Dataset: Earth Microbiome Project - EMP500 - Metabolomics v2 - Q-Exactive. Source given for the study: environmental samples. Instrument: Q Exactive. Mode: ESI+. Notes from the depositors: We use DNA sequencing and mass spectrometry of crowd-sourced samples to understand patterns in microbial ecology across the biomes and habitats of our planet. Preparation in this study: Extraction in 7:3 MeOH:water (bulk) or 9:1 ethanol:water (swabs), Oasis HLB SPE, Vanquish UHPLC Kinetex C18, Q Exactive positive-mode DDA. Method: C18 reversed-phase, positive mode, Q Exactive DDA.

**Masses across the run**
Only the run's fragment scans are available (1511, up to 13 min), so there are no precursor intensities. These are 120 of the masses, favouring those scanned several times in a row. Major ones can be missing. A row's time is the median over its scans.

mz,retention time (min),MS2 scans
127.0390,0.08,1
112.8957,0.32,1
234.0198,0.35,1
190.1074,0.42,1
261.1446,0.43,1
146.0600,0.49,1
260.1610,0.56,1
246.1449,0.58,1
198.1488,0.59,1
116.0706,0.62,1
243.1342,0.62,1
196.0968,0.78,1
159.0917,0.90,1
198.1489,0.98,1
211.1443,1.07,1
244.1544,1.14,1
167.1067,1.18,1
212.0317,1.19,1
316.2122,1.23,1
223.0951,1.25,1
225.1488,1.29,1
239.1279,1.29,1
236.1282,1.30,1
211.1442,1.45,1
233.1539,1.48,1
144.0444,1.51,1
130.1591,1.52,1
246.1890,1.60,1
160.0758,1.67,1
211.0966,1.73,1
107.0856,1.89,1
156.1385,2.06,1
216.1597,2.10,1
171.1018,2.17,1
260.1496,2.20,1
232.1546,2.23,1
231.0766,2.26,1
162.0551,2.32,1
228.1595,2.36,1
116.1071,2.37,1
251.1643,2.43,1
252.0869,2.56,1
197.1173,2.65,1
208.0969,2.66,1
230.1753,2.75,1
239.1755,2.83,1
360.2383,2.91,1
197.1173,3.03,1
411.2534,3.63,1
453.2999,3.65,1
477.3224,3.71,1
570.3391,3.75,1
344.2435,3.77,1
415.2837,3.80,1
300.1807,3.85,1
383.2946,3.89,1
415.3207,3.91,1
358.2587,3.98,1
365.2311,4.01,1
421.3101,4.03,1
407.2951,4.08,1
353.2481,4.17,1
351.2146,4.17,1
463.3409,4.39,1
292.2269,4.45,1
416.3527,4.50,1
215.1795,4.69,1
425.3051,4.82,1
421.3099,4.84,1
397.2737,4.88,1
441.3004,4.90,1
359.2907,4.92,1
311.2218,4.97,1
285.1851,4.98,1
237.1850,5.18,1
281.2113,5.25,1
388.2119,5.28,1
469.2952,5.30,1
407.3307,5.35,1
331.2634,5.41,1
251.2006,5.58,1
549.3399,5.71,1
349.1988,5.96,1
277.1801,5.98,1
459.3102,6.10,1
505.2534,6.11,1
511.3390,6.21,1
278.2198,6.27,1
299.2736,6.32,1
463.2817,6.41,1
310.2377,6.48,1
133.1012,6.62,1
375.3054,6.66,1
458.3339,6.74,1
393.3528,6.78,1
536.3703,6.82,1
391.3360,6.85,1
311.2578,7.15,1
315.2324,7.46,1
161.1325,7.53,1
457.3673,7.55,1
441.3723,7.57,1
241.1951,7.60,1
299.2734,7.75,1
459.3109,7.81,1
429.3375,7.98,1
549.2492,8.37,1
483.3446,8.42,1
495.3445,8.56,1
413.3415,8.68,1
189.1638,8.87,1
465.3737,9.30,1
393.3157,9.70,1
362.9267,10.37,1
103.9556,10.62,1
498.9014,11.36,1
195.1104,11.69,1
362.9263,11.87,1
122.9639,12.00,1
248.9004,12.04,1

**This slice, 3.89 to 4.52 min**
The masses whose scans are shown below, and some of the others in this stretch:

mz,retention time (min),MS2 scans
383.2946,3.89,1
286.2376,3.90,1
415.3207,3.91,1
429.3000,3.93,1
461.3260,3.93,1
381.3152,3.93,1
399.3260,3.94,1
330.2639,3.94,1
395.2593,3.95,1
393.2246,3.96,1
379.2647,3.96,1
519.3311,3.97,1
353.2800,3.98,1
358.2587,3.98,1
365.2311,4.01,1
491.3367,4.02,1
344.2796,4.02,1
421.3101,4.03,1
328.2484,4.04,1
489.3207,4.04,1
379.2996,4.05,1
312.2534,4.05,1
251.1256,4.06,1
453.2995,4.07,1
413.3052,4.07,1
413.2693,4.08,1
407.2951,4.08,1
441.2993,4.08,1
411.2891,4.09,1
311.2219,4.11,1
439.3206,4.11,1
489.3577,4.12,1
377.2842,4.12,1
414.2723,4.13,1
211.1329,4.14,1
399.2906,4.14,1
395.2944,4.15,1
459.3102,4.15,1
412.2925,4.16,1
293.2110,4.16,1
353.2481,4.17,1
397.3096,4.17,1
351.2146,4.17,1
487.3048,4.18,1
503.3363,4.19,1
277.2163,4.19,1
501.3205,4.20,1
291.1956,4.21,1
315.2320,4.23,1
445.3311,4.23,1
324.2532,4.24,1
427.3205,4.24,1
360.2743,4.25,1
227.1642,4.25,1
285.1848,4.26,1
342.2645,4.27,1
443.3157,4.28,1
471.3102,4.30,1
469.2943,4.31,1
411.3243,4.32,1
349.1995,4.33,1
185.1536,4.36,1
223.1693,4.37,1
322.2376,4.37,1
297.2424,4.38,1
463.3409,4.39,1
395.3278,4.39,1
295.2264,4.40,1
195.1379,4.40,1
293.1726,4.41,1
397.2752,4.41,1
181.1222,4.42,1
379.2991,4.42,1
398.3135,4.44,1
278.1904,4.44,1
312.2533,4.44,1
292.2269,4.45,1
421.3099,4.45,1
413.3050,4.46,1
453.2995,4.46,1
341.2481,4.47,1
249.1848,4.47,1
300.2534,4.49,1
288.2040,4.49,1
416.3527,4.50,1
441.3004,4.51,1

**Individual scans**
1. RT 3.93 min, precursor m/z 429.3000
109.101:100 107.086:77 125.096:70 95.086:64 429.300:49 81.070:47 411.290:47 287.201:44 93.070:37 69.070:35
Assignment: Ion formula C27H41O4+; adduct and structure open. Estimated probability 1.00.
Fragment ions: 429.300 = precursor | 411.290 = C27H39O3+ | 287.201 = C19H27O2+ | 125.096 = C8H13O+ | 109.101 = C8H13+ | 107.086 = C8H11+ | 95.086 = C7H11+ | 93.070 = C7H9+ | 81.070 = C6H9+ | 69.070 = C5H9+

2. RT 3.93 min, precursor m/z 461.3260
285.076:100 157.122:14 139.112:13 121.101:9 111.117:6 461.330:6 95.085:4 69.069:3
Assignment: Ion formula C28H45O5+; adduct and structure open. A better scan would help confirm this. Some main peaks are unassigned, so the spectrum may be mixed.

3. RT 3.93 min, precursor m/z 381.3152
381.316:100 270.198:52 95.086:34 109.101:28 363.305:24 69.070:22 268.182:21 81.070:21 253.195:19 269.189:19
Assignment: Ion formula C27H41O+; adduct and structure open. Estimated probability 1.00. Likely class: Steroids and steroid derivatives.
Fragment ions: 381.316 = precursor | 363.305 = C27H39+ | 270.198 = C19H26O+• | 269.189 = C19H25O+ | 268.182 = C19H24O+• | 253.195 = C19H25+ | 109.101 = C8H13+ | 95.086 = C7H11+ | 81.070 = C6H9+ | 69.070 = C5H9+

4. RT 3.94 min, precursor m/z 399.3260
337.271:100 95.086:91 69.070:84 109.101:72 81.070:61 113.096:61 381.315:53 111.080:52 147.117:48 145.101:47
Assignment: Ion formula C27H43O2+; adduct and structure open. Estimated probability 1.00. Likely class: Steroids and steroid derivatives.
Fragment ions: 381.315 = C27H41O+ | 113.096 = C7H13O+ | 111.080 = C7H11O+ | 109.101 = C8H13+ | 95.086 = C7H11+ | 81.070 = C6H9+ | 69.070 = C5H9+
Candidates for C27H46O4 [M+H-2H2O]+, with the chance of each: 0.06 CC(CCCC(C)(C)O)C1CCC2C3CC(=O)C4(O)CC(O)CCC4(C)C3CCC12C | 0.05 CC(CCCC(C)(C)O)C1CCC2C3CC(=O)C4C(O)C(O)CCC4(C)C3CCC12C | 0.89 other

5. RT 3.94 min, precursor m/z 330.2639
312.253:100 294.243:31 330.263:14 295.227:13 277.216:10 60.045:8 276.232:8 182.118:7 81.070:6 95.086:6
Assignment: Ion formula C18H36NO4+; adduct and structure open. Estimated probability 1.00.
Fragment ions: 330.263 = precursor | 312.253 = C18H34NO3+ | 295.227 = C18H31O3+ | 294.243 = C18H32NO2+ | 277.216 = C18H29O2+ | 276.232 = C18H30NO+ | 95.086 = C7H11+ | 81.070 = C6H9+ | 60.045 = C2H6NO+

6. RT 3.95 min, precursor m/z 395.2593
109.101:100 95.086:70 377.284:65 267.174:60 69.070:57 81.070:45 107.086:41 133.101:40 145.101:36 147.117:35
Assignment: Small ions: 109.101 C8H13+, 107.086 C8H11+, 95.086 C7H11+, 81.070 C6H9+, 69.070 C5H9+.

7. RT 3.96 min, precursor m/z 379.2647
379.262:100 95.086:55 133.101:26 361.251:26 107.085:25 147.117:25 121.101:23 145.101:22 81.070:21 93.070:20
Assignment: Best ion formula, uncertain: C26H35O2+. Estimated probability 0.72.
Fragment ions: 379.262 = precursor | 107.085 = C8H11+ | 95.086 = C7H11+ | 93.070 = C7H9+ | 81.070 = C6H9+

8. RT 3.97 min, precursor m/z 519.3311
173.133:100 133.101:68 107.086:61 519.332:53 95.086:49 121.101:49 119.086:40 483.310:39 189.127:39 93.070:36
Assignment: Ion formula C30H47O7+; adduct and structure open. Another ion of the same compound would help confirm this. Estimated probability 0.97.
Fragment ions: 519.332 = precursor | 483.310 = C30H43O5+ | 189.127 = C13H17O+ | 173.133 = C13H17+ | 119.086 = C9H11+ | 107.086 = C8H11+ | 95.086 = C7H11+ | 93.070 = C7H9+

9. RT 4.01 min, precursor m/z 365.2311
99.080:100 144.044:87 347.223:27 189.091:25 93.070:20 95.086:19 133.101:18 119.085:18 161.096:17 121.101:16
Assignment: Ion formula C21H33O5+; adduct and structure open. A better scan would help confirm this. Estimated probability 0.92.
Fragment ions: 189.091 = C12H13O2+ | 161.096 = C11H13O+ | 119.085 = C9H11+ | 99.080 = C6H11O+ | 95.086 = C7H11+ | 93.070 = C7H9+

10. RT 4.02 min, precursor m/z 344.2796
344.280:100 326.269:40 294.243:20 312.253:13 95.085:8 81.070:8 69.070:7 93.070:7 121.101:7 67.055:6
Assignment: Ion formula C19H38NO4+; adduct and structure open. Estimated probability 1.00.
Fragment ions: 344.280 = precursor | 326.269 = C19H36NO3+ | 312.253 = C18H34NO3+ | 294.243 = C18H32NO2+ | 95.085 = C7H11+ | 93.070 = C7H9+ | 81.070 = C6H9+ | 69.070 = C5H9+ | 67.055 = C5H7+

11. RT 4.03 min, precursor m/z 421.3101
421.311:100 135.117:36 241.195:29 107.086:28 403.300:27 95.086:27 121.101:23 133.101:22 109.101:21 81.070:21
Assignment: Ion formula C29H41O2+; adduct and structure open. A better scan would help confirm this. Estimated probability 0.95.
Fragment ions: 421.311 = precursor | 403.300 = C29H39O+ | 241.195 = C18H25+ | 109.101 = C8H13+ | 107.086 = C8H11+ | 95.086 = C7H11+ | 81.070 = C6H9+

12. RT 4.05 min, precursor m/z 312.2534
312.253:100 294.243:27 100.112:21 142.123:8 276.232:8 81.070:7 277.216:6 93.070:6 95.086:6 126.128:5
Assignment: Ion formula C18H34NO3+; adduct and structure open. Estimated probability 0.99.
Fragment ions: 312.253 = precursor | 294.243 = C18H32NO2+ | 277.216 = C18H29O2+ | 276.232 = C18H30NO+ | 142.123 = C8H16NO+ | 126.128 = C8H16N+ | 100.112 = C6H14N+ | 95.086 = C7H11+ | 93.070 = C7H9+ | 81.070 = C6H9+

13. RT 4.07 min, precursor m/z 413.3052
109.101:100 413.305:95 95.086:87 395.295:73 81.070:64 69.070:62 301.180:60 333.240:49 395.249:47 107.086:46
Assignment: Ion formula C27H41O3+; adduct and structure open. Estimated probability 1.00.
Fragment ions: 413.305 = precursor | 395.295 = C27H39O2+ | 301.180 = C19H25O3+ | 109.101 = C8H13+ | 107.086 = C8H11+ | 95.086 = C7H11+ | 81.070 = C6H9+ | 69.070 = C5H9+

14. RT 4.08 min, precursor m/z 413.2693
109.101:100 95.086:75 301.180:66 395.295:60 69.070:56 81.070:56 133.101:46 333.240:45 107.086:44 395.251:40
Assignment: Best ion formula, uncertain: C26H37O4+. Estimated probability 0.54.
Fragment ions: 301.180 = C19H25O3+ | 109.101 = C8H13+ | 107.086 = C8H11+ | 95.086 = C7H11+ | 81.070 = C6H9+ | 69.070 = C5H9+

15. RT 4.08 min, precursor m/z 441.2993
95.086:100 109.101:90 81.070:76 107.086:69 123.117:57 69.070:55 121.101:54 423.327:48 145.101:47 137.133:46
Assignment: Ion formula C28H41O4+; adduct and structure open. Estimated probability 0.98.
Fragment ions: 137.133 = C10H17+ | 109.101 = C8H13+ | 107.086 = C8H11+ | 95.086 = C7H11+ | 81.070 = C6H9+ | 69.070 = C5H9+

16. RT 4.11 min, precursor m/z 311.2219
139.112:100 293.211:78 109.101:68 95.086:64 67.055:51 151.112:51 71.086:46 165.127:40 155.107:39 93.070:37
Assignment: Ion formula C18H31O4+; adduct and structure open. Estimated probability 1.00.
Fragment ions: 293.211 = C18H29O3+ | 165.127 = C11H17O+ | 155.107 = C9H15O2+ | 151.112 = C10H15O+ | 139.112 = C9H15O+ | 109.101 = C8H13+ | 95.086 = C7H11+ | 93.070 = C7H9+ | 71.086 = C5H11+ | 67.055 = C5H7+

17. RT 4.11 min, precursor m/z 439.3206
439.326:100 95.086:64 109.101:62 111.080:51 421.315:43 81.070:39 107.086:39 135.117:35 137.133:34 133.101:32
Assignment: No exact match. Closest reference: a known compound, CC(=CCCC(C)C1CCC2(C)C3=CCC4C(C)(C)C(=O)CCC4(C)C3CCC12C)C(=O)O ([M+H]+ 455.3520), shifted by -16.0313 (-CH4). So [M+H]+ of C29H42O3. Treat the relationship as a lead only.
Fragment ions: 439.326 = precursor | 137.133 = C10H17+ | 111.080 = C7H11O+ | 109.101 = C8H13+ | 107.086 = C8H11+ | 95.086 = C7H11+ | 81.070 = C6H9+

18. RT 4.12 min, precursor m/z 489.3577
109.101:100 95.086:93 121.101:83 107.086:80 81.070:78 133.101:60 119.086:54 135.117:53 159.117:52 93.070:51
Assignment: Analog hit: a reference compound | CC(C(O)C=CC(C)(C)O)C1CCC2(C)C3C(=O)C=C4C(CCC(O)C4(C)C)C3(C)CCC12C | [M+H]+ | delta +15.9949 | +O. Ion C30H49O5+, neutral C30H48O5. Most simply an extra oxygen (hydroxylated or oxidized form), position undetermined. The link is tentative.
Fragment ions: 119.086 = C9H11+ | 109.101 = C8H13+ | 107.086 = C8H11+ | 95.086 = C7H11+ | 93.070 = C7H9+ | 81.070 = C6H9+

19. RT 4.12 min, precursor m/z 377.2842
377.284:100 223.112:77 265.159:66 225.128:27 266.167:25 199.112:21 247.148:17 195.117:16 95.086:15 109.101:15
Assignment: Ion formula C27H37O+; adduct and structure open. Estimated probability 0.92.
Fragment ions: 377.284 = precursor | 266.167 = C19H22O+• | 265.159 = C19H21O+ | 247.148 = C19H19+ | 225.128 = C16H17O+ | 223.112 = C16H15O+ | 199.112 = C14H15O+ | 195.117 = C15H15+ | 109.101 = C8H13+ | 95.086 = C7H11+

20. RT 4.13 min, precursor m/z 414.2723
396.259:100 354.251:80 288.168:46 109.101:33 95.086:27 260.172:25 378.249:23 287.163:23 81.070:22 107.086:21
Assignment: Losses from the precursor: C2H4O2 to 354.251. Small ions: 109.101 C8H13+, 107.086 C8H11+, 95.086 C7H11+, 81.070 C6H9+.

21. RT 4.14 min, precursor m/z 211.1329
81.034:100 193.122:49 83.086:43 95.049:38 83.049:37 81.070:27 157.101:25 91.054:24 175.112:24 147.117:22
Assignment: Ion formula C12H19O3+; adduct and structure open. Estimated probability 1.00.
Fragment ions: 193.122 = C12H17O2+ | 175.112 = C12H15O+ | 157.101 = C12H13+ | 95.049 = C6H7O+ | 91.054 = C7H7+ | 83.086 = C6H11+ | 83.049 = C5H7O+ | 81.070 = C6H9+ | 81.034 = C5H5O+

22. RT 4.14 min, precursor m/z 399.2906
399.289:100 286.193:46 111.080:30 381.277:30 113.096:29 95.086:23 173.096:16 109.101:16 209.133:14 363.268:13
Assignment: Ion formula C26H39O3+; adduct and structure open. Estimated probability 0.99.
Fragment ions: 399.289 = precursor | 363.268 = C26H35O+ | 286.193 = C19H26O2+• | 209.133 = C16H17+ | 173.096 = C12H13O+ | 113.096 = C7H13O+ | 111.080 = C7H11O+ | 109.101 = C8H13+ | 95.086 = C7H11+

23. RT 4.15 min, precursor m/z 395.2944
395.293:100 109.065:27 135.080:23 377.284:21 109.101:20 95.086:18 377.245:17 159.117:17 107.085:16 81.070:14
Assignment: Best ion formula, uncertain: C27H39O2+. Estimated probability 0.82.
Fragment ions: 395.293 = precursor | 377.284 = C27H37O+ | 135.080 = C9H11O+ | 109.101 = C8H13+ | 109.065 = C7H9O+ | 107.085 = C8H11+ | 95.086 = C7H11+ | 81.070 = C6H9+
Candidates for C27H40O3 [M+H-H2O]+, with the chance of each: 0.19 Calcipotriol, C=C1C(=CC=C2CCCC3(C)C2CCC3C(C)C=CC(O)C2CC2)CC(O)CC1O | 0.81 other

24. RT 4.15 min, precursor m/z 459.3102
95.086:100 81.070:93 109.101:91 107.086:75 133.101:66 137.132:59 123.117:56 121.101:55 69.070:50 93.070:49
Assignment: Ion formula C28H43O5+; adduct and structure open. A better scan would help confirm this. Estimated probability 0.91.
Fragment ions: 137.132 = C10H17+ | 109.101 = C8H13+ | 107.086 = C8H11+ | 95.086 = C7H11+ | 93.070 = C7H9+ | 81.070 = C6H9+ | 69.070 = C5H9+

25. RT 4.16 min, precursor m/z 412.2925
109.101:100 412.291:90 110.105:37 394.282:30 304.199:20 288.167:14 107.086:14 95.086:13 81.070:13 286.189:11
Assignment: Best ion formula, uncertain: C27H39O3+. What was isolated is the M+1 isotope of that ion. Estimated probability 0.74.

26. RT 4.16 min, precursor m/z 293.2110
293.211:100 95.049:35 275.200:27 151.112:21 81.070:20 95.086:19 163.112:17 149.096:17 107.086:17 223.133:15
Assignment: Ion formula C18H29O3+; adduct and structure open. Estimated probability 1.00. Likely class: Fatty Acyls.
Fragment ions: 293.211 = precursor | 223.133 = C13H19O3+ | 163.112 = C11H15O+ | 151.112 = C10H15O+ | 149.096 = C10H13O+ | 107.086 = C8H11+ | 95.086 = C7H11+ | 95.049 = C6H7O+ | 81.070 = C6H9+

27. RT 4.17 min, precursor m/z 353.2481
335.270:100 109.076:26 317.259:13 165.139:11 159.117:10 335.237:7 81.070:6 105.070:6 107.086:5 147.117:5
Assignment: Best ion formula, uncertain: C24H33O2+. A better scan would help confirm this. Some main peaks are unassigned, so the spectrum may be mixed.

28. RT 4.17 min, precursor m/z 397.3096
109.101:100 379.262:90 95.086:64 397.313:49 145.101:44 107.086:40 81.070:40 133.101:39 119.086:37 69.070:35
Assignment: Ion formula C27H41O2+; adduct and structure open. Estimated probability 1.00.
Fragment ions: 397.313 = precursor | 119.086 = C9H11+ | 109.101 = C8H13+ | 107.086 = C8H11+ | 95.086 = C7H11+ | 81.070 = C6H9+ | 69.070 = C5H9+

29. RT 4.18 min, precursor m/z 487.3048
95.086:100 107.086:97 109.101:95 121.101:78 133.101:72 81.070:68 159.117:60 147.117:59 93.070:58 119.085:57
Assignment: Best ion formula, uncertain: C29H43O6+. Estimated probability 0.74.
Fragment ions: 119.085 = C9H11+ | 109.101 = C8H13+ | 107.086 = C8H11+ | 95.086 = C7H11+ | 93.070 = C7H9+ | 81.070 = C6H9+

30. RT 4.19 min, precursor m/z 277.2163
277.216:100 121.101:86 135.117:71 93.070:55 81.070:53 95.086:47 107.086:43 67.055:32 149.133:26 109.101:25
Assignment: Ion formula C18H29O2+; adduct and structure open. Estimated probability 1.00.
Fragment ions: 277.216 = precursor | 109.101 = C8H13+ | 107.086 = C8H11+ | 95.086 = C7H11+ | 93.070 = C7H9+ | 81.070 = C6H9+ | 67.055 = C5H7+

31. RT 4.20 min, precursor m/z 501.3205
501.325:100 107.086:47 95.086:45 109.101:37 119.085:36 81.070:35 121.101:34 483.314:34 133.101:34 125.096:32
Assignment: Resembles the [M+H]+ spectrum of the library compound (CC1(C(=O)O)CCC2(C)CCC3(C)C(=C2C1)CC(=O)C1C2(C)CCC(=O)C(C)(C)C2CCC13C, m/z 469.3312); the precursor differs by +O2. That gives C30H44O6 ([M+H]+). The link is tentative.
Fragment ions: 501.325 = precursor | 119.085 = C9H11+ | 109.101 = C8H13+ | 107.086 = C8H11+ | 95.086 = C7H11+ | 81.070 = C6H9+

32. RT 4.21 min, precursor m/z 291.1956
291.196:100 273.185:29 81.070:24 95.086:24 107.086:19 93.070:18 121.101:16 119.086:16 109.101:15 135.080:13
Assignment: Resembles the [M+H-2H2O]+ spectrum of FA 18:2;O3 (m/z 293.2111); the precursor differs by -H2. That gives C18H27O3+. The link is tentative.
Fragment ions: 291.196 = precursor | 273.185 = C18H25O2+ | 135.080 = C9H11O+ | 119.086 = C9H11+ | 109.101 = C8H13+ | 107.086 = C8H11+ | 95.086 = C7H11+ | 93.070 = C7H9+ | 81.070 = C6H9+

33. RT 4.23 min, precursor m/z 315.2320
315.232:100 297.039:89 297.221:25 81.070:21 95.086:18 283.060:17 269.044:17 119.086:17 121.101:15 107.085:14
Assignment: Ion formula C21H31O2+; adduct and structure open. Estimated probability 1.00.
Fragment ions: 315.232 = precursor | 297.221 = C21H29O+ | 119.086 = C9H11+ | 107.085 = C8H11+ | 95.086 = C7H11+ | 81.070 = C6H9+
Candidates, with the chance of each: 0.08 Alfaxalone, CC(=O)C1CCC2C3CCC4CC(O)CCC4(C)C3C(=O)CC12C as [M+H-H2O]+ | 0.06 C=CC1CCC2C3=CC(=O)C4CC(O)CCC4(C)C3CCC12C as [M+H]+ | 0.86 other

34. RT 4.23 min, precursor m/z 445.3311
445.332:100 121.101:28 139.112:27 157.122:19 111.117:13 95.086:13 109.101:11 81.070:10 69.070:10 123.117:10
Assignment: Ion formula C28H45O4+; adduct and structure open. Estimated probability 0.94. Likely class: Steroids and steroid derivatives.
Fragment ions: 445.332 = precursor | 157.122 = C9H17O2+ | 139.112 = C9H15O+ | 111.117 = C8H15+ | 109.101 = C8H13+ | 95.086 = C7H11+ | 81.070 = C6H9+ | 69.070 = C5H9+

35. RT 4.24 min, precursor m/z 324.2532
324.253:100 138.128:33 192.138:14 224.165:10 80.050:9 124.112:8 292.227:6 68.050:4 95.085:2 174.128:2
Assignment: Ion formula C19H34NO3+; adduct and structure open. Estimated probability 0.97.
Fragment ions: 324.253 = precursor | 292.227 = C18H30NO2+ | 224.165 = C13H22NO2+ | 192.138 = C12H18NO+ | 174.128 = C12H16N+ | 138.128 = C9H16N+ | 124.112 = C8H14N+ | 95.085 = C7H11+ | 80.050 = C5H6N+ | 68.050 = C4H6N+

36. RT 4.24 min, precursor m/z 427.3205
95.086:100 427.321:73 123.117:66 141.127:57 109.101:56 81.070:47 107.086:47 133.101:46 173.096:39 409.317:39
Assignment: Ion formula C28H43O3+; adduct and structure open. Estimated probability 0.98.
Fragment ions: 427.321 = precursor | 173.096 = C12H13O+ | 141.127 = C9H17O+ | 109.101 = C8H13+ | 107.086 = C8H11+ | 95.086 = C7H11+ | 81.070 = C6H9+

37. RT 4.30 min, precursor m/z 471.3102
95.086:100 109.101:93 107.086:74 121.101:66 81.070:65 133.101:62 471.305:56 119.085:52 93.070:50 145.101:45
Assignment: Ranked ion formulas (unconfirmed): C29H43O5+, score 0.84. Under C29H43O5+: fragment formulas: 119.085 C9H11+, 109.101 C8H13+, 107.086 C8H11+, 95.086 C7H11+, 93.070 C7H9+, 81.070 C6H9+.

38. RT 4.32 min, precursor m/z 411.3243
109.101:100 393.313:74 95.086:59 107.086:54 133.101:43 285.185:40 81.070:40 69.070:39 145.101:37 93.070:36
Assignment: Losses from the precursor: H2O to 393.313. Small ions: 109.101 C8H13+, 107.086 C8H11+, 95.086 C7H11+, 93.070 C7H9+, 81.070 C6H9+, 69.070 C5H9+. Ranked ion formulas (unconfirmed): C26H44NaO2+, score 0.27.

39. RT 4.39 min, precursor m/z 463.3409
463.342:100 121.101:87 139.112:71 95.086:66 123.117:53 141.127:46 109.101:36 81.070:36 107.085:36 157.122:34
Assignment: Ranked ion formulas (unconfirmed): C28H47O5+, score 0.52. Under C28H47O5+: peaks explained: 157.122 C9H17O2+, 141.127 C9H17O+, 139.112 C9H15O+, 109.101 C8H13+, 107.085 C8H11+, 95.086 C7H11+, 81.070 C6H9+. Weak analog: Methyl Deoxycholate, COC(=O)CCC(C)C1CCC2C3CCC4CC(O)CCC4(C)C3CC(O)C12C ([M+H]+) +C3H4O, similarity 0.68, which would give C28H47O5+.

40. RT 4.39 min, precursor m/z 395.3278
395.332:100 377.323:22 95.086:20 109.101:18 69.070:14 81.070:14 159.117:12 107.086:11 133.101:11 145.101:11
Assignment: Small ions: 109.101 C8H13+, 107.086 C8H11+, 95.086 C7H11+, 81.070 C6H9+, 69.070 C5H9+.

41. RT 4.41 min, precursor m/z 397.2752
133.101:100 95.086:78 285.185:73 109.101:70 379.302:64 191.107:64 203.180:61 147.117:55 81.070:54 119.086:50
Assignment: Small ions: 119.086 C9H11+, 109.101 C8H13+, 95.086 C7H11+, 81.070 C6H9+. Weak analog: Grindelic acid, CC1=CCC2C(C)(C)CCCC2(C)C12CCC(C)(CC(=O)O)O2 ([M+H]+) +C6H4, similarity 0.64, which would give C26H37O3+.

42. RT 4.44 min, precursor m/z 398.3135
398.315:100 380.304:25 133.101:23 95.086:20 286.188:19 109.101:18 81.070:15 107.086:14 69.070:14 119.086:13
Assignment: Ion formula C27H41O2+; adduct and structure open. What was isolated is the M+1 isotope of that ion. Estimated probability 0.90.

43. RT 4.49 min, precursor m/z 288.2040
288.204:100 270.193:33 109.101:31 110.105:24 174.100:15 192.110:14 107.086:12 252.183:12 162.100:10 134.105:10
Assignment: Ion formula C19H27O2+; adduct and structure open. What was isolated is the M+1 isotope of that ion.

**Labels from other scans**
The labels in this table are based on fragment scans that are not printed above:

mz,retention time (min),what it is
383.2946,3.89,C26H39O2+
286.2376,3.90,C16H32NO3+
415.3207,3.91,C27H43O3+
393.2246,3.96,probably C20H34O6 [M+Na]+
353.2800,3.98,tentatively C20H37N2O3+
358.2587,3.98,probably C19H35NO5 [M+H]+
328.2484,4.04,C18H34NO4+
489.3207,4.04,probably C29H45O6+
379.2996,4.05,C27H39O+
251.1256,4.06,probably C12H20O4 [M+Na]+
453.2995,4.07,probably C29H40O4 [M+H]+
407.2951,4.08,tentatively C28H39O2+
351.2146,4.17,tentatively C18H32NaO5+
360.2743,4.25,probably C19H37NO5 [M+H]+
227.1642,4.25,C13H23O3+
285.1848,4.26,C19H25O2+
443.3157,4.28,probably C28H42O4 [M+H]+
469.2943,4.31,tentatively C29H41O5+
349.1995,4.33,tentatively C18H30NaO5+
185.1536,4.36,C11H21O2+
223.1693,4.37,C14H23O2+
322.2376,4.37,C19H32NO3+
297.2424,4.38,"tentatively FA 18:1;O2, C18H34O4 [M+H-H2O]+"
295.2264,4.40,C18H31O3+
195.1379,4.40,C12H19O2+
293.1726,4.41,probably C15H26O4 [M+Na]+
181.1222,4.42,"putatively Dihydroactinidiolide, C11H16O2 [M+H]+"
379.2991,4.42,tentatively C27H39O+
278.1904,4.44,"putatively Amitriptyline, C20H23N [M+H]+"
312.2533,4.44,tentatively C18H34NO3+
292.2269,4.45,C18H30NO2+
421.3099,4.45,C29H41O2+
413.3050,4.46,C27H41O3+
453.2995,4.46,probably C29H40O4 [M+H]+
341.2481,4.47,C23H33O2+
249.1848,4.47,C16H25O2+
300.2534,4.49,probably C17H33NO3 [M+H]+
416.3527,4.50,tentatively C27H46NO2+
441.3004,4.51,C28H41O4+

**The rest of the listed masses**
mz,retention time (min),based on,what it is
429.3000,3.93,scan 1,C27H41O4+
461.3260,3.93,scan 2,probably C28H45O5+ (the spectrum may be mixed)
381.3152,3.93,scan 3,C27H41O+
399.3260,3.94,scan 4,C27H43O2+
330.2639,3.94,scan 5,C18H36NO4+
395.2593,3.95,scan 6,unknown
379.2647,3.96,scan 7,tentatively C26H35O2+
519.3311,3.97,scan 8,probably C30H47O7+
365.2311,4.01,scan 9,probably C21H33O5+
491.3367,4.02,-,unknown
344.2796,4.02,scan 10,C19H38NO4+
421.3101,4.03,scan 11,probably C29H41O2+
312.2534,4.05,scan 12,C18H34NO3+
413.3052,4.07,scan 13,C27H41O3+
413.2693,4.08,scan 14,tentatively C26H37O4+
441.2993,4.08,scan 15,C28H41O4+
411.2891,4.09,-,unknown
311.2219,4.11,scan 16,C18H31O4+
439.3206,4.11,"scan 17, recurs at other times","probably C29H42O3 [M+H]+ (perhaps background, or a peak's tail)"
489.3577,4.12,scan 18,probably C30H48O5 [M+H]+
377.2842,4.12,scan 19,C27H37O+
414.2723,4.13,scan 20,unknown
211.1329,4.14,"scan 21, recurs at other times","C12H19O3+ (perhaps background, or a peak's tail)"
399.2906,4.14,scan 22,C26H39O3+
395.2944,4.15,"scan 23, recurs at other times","tentatively C27H39O2+ (perhaps background, or a peak's tail)"
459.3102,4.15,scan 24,probably C28H43O5+
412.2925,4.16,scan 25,perhaps an isotope peak of C27H39O3+
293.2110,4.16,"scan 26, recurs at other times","C18H29O3+ (perhaps background, or a peak's tail)"
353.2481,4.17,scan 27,tentatively C24H33O2+ (the spectrum may be mixed)
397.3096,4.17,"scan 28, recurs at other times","C27H41O2+ (perhaps background, or a peak's tail)"
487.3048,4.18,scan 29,tentatively C29H43O6+
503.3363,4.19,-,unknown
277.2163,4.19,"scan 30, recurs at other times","C18H29O2+ (perhaps background, or a peak's tail)"
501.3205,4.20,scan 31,probably C30H44O6 [M+H]+
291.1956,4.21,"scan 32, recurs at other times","C18H27O3+ (perhaps background, or a peak's tail)"
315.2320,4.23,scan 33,C21H31O2+
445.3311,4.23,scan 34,C28H45O4+
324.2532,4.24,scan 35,C19H34NO3+
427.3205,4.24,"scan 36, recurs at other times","C28H43O3+ (perhaps background, or a peak's tail)"
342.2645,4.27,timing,probably [M+H-H2O]+ of the molecule that gives 360.2743 (C19H37NO5)
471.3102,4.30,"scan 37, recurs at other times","unknown (perhaps background, or a peak's tail)"
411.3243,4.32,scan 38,unknown
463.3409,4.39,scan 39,unknown
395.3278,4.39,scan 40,unknown
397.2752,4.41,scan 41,unknown
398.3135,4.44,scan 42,perhaps an isotope peak of C27H41O2+
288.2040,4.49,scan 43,perhaps an isotope peak of C19H27O2+

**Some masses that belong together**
- At 4.25 min, 2 masses probably come from one molecule, C19H37NO5: 360.2743 [M+H]+ and 342.2645 [M+H-H2O]+.